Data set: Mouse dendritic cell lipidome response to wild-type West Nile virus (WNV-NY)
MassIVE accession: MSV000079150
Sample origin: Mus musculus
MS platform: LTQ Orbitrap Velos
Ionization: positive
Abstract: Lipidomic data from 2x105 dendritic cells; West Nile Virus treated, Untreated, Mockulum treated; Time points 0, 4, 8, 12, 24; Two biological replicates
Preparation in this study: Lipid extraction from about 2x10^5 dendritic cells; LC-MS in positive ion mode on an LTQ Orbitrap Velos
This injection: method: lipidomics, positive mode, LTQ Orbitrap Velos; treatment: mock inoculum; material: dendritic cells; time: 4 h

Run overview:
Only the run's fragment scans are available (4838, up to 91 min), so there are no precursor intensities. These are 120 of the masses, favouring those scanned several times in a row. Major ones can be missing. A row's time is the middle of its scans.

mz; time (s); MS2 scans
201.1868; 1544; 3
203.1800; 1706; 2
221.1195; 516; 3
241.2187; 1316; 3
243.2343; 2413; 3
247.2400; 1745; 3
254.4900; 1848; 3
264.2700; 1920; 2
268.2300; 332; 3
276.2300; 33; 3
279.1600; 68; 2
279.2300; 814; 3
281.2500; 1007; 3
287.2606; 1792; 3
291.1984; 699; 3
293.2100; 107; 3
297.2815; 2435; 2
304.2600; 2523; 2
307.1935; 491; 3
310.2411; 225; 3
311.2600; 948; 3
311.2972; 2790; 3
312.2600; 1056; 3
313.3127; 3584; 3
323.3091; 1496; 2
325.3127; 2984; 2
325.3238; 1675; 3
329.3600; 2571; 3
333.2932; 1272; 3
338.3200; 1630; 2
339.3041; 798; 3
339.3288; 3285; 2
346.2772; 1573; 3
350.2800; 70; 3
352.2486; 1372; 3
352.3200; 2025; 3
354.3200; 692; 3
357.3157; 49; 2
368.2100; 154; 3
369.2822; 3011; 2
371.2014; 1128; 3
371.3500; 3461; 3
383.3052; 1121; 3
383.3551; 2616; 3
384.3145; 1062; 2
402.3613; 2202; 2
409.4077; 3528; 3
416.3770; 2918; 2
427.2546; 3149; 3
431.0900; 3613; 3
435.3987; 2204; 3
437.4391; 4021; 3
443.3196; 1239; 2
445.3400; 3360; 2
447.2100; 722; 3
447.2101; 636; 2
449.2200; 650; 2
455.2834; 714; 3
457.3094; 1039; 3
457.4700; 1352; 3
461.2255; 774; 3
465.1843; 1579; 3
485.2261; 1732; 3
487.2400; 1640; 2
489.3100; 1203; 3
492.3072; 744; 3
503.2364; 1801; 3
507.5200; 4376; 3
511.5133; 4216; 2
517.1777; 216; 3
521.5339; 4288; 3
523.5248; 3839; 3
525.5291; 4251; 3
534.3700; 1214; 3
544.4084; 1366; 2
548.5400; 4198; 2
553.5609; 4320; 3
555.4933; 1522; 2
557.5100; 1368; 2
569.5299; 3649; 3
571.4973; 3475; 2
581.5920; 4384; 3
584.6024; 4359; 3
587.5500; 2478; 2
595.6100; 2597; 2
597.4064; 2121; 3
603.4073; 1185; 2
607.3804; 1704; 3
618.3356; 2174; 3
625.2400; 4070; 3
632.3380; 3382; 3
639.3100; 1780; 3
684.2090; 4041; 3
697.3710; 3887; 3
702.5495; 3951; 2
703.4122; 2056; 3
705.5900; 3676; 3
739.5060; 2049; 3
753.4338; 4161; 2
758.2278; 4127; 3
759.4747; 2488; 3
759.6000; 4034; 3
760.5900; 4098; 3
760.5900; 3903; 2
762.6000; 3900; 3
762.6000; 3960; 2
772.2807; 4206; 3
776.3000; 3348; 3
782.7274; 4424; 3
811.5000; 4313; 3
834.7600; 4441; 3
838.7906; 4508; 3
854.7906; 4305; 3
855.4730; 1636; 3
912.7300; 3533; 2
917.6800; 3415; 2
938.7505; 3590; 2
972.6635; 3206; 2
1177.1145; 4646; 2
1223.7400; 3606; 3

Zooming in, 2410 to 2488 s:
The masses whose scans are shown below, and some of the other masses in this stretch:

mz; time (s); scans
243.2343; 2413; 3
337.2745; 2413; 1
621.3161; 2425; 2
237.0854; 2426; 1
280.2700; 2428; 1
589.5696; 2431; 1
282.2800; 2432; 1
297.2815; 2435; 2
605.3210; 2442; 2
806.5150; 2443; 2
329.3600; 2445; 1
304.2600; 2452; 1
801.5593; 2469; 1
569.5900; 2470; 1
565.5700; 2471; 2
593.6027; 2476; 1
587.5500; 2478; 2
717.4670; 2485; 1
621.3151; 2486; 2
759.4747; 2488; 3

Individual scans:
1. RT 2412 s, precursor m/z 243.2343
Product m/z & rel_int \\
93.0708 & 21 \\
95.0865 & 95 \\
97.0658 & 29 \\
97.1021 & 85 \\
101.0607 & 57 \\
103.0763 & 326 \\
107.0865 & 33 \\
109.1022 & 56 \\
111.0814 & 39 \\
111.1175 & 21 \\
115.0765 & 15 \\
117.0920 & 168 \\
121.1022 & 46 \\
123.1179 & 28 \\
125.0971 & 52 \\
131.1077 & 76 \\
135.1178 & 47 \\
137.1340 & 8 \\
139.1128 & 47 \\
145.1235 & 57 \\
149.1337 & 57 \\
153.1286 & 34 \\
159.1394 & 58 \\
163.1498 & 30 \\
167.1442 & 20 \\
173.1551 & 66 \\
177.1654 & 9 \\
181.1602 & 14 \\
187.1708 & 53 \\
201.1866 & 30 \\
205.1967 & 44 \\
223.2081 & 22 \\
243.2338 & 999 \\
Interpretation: Likely formula C15H30O2 ([M+H]+, ion C15H31O2+). (p = 0.99). Class: Fatty Acyls.
Peak formulas, by exact mass:
  243.2338 C15H31O2+ (precursor)
  201.1866 C12H25O2+ (C3H6 lost)
  187.1708 C11H23O2+ (C4H8 lost)
  181.1602 C12H21O+
  173.1551 C10H21O2+ (C5H10 lost)
  163.1498 C12H19+
  159.1394 C9H19O2+ (C6H12 lost)
  145.1235 C8H17O2+ (C7H14 lost)
  131.1077 C7H15O2+
  125.0971 C8H13O+
  123.1179 C9H15+
  121.1022 C9H13+
  117.0920 C6H13O2+
  115.0765 C6H11O2+
  111.1175 C8H15+
  111.0814 C7H11O+
  109.1022 C8H13+
  107.0865 C8H11+
  103.0763 C5H11O2+
  101.0607 C5H9O2+
  97.1021 C7H13+
  97.0658 C6H9O+
  95.0865 C7H11+
  93.0708 C7H9+

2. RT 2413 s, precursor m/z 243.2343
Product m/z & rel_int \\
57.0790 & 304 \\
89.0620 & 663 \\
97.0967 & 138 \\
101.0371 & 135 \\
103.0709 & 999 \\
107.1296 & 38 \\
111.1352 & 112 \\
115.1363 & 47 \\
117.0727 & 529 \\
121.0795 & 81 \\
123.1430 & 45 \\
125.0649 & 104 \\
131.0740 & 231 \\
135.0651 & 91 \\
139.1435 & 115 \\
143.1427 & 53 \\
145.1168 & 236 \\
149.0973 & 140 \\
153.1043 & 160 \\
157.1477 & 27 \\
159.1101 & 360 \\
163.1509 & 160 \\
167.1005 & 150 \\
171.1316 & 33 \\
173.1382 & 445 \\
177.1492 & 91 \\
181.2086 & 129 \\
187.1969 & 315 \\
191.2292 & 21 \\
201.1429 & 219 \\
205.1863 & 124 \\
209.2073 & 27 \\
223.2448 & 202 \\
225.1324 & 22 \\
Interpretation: Composition C15H31O2+; not identified further. This scan alone may not settle the call. Some main peaks are unassigned, so the spectrum may be mixed.

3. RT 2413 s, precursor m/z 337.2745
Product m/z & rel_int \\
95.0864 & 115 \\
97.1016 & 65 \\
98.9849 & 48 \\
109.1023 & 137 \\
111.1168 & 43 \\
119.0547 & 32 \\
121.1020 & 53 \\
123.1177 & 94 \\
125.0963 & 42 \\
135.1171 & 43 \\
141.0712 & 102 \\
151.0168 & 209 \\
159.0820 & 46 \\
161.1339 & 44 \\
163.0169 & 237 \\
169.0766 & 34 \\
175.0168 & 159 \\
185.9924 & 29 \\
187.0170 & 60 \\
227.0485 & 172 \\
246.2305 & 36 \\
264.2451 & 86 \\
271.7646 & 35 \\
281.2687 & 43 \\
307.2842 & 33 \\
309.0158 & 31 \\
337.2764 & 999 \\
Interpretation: Best ion formula, uncertain: C21H37O3+.

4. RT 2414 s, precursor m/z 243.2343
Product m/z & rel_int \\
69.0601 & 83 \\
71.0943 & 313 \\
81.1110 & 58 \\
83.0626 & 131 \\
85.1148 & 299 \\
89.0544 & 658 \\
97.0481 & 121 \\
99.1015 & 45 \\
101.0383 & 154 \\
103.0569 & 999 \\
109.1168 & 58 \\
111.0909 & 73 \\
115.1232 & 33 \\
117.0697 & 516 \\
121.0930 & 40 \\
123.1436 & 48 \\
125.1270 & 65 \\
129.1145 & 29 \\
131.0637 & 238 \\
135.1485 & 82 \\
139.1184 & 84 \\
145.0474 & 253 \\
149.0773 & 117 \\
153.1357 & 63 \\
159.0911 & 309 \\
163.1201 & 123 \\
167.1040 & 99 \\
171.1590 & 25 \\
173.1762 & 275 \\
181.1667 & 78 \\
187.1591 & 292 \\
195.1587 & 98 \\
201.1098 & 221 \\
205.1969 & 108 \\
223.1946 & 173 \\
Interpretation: Composition C15H31O2+; not identified further. This scan alone may not settle the call. Some main peaks are unassigned, so the spectrum may be mixed.

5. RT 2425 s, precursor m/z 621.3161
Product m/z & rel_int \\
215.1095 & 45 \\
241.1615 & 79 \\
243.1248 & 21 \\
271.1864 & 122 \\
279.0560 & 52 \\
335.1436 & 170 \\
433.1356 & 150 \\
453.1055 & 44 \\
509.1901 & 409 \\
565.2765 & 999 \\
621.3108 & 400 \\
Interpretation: Composition C33H51O7P2+; not identified further. This scan alone may not settle the call.

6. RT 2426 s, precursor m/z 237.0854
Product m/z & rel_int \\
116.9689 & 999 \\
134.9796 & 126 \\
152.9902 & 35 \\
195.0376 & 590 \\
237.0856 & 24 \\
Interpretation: Reads as calcium adduct ion (CaC8H21O3S+). (p = 0.93)

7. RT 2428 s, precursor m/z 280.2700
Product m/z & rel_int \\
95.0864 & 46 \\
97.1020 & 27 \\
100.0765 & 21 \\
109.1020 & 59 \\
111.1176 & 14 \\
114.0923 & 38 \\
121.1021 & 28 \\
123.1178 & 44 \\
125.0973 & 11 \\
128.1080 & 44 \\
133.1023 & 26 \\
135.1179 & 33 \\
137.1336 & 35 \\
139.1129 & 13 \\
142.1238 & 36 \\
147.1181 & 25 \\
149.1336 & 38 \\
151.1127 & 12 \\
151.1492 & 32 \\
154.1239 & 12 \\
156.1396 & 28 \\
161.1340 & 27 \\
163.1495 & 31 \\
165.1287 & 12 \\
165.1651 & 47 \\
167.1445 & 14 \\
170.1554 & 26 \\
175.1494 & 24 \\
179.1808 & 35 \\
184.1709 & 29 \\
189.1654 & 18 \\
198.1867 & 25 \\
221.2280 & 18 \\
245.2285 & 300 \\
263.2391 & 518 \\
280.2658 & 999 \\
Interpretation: Formula: undetermined. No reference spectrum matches.

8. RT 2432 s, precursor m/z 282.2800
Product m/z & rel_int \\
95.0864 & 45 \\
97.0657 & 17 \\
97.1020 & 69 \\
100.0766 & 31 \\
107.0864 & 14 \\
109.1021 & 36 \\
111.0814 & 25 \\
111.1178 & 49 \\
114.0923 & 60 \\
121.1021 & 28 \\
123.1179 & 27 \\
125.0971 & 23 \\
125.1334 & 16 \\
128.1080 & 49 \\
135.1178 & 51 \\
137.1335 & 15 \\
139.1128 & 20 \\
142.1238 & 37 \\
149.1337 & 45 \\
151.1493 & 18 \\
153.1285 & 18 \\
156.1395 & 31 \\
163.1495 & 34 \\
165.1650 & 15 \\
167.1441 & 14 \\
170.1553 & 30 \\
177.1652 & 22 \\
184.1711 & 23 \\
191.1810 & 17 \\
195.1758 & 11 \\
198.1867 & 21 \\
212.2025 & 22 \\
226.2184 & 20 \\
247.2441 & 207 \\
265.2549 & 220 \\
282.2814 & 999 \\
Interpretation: Tentatively the lipid FA 18:1 amide (C18H35NO, [M+H]+). (p = 0.53).
Peak formulas, by exact mass:
  282.2814 C18H36NO+ (precursor)
  265.2549 C18H33O+ (NH3 lost)
  247.2441 C18H31+ (H2O + NH3 lost)
  226.2184 C14H28NO+ (C4H8 lost)
  212.2025 C13H26NO+ (C5H10 lost)
  198.1867 C12H24NO+ (C6H12 lost)
  195.1758 C13H23O+ (C5H13N lost)
  184.1711 C11H22NO+ (C7H14 lost)
  170.1553 C10H20NO+
  167.1441 C11H19O+
  165.1650 C12H21+
  156.1395 C9H18NO+
  153.1285 C10H17O+
  151.1493 C11H19+
  149.1337 C11H17+
  142.1238 C8H16NO+
  139.1128 C9H15O+
  137.1335 C10H17+
  135.1178 C10H15+
  128.1080 C7H14NO+
  125.1334 C9H17+
  125.0971 C8H13O+
  123.1179 C9H15+
  121.1021 C9H13+
  114.0923 C6H12NO+
  111.1178 C8H15+
  111.0814 C7H11O+
  109.1021 C8H13+
  107.0864 C8H11+
  100.0766 C5H10NO+
  97.1020 C7H13+
  97.0657 C6H9O+
  95.0864 C7H11+

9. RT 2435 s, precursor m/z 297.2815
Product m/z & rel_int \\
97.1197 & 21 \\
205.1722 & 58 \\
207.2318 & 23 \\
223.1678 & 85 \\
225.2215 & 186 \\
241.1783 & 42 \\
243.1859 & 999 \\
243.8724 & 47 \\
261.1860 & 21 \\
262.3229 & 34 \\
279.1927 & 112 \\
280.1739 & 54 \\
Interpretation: Best ion formula, uncertain: C19H37O2+. This scan alone may not settle the call. Some main peaks are unassigned, so the spectrum may be mixed.

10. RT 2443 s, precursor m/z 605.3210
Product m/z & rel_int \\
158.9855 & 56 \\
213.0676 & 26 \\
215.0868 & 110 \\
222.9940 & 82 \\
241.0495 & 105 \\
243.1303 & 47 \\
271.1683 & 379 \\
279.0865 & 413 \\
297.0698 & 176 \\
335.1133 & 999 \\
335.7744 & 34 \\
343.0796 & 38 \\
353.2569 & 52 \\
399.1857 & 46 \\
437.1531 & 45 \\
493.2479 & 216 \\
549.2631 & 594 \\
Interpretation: Composition C33H51O6P2+; not identified further. This scan alone may not settle the call.

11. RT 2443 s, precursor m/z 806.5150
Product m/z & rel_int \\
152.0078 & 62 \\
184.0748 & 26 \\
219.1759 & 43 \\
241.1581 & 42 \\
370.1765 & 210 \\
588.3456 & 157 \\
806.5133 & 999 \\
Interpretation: Tentatively CC(C)Cc1cc(Cn2c(=O)n(Cc3cc(CC(C)C)c(O)c(C(C)(C)C)c3)c(=O)n(Cc3cc(CC(C)C)c(O)c(C(C)(C)C)c3)c2=O)cc(C(C)(C)C)c1O or a related isomer (C48H69N3O6, [M+Na]+). (p = 0.51). Class: Benzene and substituted derivatives.
Peak formulas, by exact mass:
  806.5133 C48H69N3NaO6+ (precursor)
  370.1765 C18H25N3NaO4+
  241.1581 C15H22NaO+
  219.1759 C15H23O+
  184.0748 C10H11NNaO+
  152.0078 C3H3N3NaO3+

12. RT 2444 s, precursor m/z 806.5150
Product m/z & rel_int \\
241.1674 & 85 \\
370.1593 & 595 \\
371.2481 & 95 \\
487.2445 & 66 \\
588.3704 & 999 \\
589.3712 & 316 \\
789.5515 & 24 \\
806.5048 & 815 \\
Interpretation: Likely formula C48H69N3O6 ([M+Na]+, ion C48H69N3NaO6+). (p = 0.75). Class: Benzene and substituted derivatives. This scan alone may not settle the call.
Peak formulas, by exact mass:
  806.5048 C48H69N3NaO6+ (precursor)
  588.3704 C35H51NNaO5+
  371.2481 C24H32N2Na+

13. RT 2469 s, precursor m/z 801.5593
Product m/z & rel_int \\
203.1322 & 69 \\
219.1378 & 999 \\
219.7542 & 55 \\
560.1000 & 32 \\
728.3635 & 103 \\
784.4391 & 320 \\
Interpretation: Likely formula C48H69N3O6 ([M+NH4]+, ion C48H73N4O6+). (p = 0.74). Class: Benzene and substituted derivatives. This ion alone may not settle the call.
Peak formulas, by exact mass:
  219.1378 C12H17N3O+•

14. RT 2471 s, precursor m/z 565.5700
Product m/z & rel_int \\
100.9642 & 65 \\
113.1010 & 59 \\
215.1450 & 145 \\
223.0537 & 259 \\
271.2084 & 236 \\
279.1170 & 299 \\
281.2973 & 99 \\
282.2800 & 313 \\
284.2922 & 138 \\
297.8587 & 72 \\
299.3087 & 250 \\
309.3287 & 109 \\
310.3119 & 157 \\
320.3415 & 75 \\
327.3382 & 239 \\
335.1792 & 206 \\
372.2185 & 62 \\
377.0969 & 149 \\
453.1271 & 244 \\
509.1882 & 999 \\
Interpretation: Best ion formula, uncertain: C36H73N2O2+.

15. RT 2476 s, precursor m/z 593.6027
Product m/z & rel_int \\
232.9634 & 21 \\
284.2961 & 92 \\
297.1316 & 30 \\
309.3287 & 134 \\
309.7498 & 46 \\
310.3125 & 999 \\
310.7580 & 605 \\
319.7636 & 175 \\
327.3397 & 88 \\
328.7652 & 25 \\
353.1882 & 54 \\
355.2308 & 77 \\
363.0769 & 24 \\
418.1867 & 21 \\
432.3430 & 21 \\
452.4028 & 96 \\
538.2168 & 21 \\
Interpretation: Likely formula C38H76N2O2 ([M+H]+, ion C38H77N2O2+). (p = 0.81).
Possible structures for C38H76N2O2 [M+H]+ (probability):
  0.38 CCCCCCCCCCCCCCCCCC(=O)NCCNC(=O)CCCCCCCCCCCCCCCCC
  0.62 none of these
Peak formulas, by exact mass:
  327.3397 C20H43N2O+
  310.3125 C20H40NO+
  309.3287 C20H41N2+
  284.2961 C18H38NO+

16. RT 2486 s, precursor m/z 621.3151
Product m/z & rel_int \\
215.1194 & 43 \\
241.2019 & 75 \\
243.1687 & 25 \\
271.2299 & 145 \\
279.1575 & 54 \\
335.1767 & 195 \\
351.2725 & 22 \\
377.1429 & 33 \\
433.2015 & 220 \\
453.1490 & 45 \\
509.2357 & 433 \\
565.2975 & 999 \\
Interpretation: Composition C33H51O7P2+; not identified further. This scan alone may not settle the call.

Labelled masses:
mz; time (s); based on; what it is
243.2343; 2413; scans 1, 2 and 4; probably C15H30O2 [M+H]+
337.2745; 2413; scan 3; tentatively C21H37O3+
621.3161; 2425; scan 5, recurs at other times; probably C33H51O7P2+ (perhaps background, or a peak's tail)
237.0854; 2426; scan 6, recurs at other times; probably a calcium adduct ion (perhaps background, or a peak's tail)
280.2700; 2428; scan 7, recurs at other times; unknown (perhaps background, or a peak's tail)
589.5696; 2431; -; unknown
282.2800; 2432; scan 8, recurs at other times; tentatively FA 18:1 amide, C18H35NO [M+H]+, usually a lab contaminant (perhaps background, or a peak's tail)
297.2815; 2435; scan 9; tentatively C19H37O2+ (the spectrum may be mixed)
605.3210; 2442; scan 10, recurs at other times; probably C33H51O6P2+ (perhaps background, or a peak's tail)
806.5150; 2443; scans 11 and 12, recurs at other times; tentatively CC(C)Cc1cc(Cn2c(=O)n(Cc3cc(CC(C)C)c(O)c(C(C)(C)C)c3)c(=O)n(Cc3cc(CC(C)C)c(O)c(C(C)(C)C)c3)c2=O)cc(C(C)(C)C)c1O or an isomer, C48H69N3O6 [M+Na]+, usually a lab contaminant (perhaps background, or a peak's tail)
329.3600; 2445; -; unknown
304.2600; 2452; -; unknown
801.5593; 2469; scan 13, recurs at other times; probably C48H69N3O6 [M+NH4]+ (perhaps background, or a peak's tail)
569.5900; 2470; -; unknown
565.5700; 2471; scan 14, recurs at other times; tentatively C36H73N2O2+ (perhaps background, or a peak's tail)
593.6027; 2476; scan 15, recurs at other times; probably C38H76N2O2 [M+H]+ (perhaps background, or a peak's tail)
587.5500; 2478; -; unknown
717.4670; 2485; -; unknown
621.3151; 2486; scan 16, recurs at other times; probably C33H51O7P2+ (perhaps background, or a peak's tail)
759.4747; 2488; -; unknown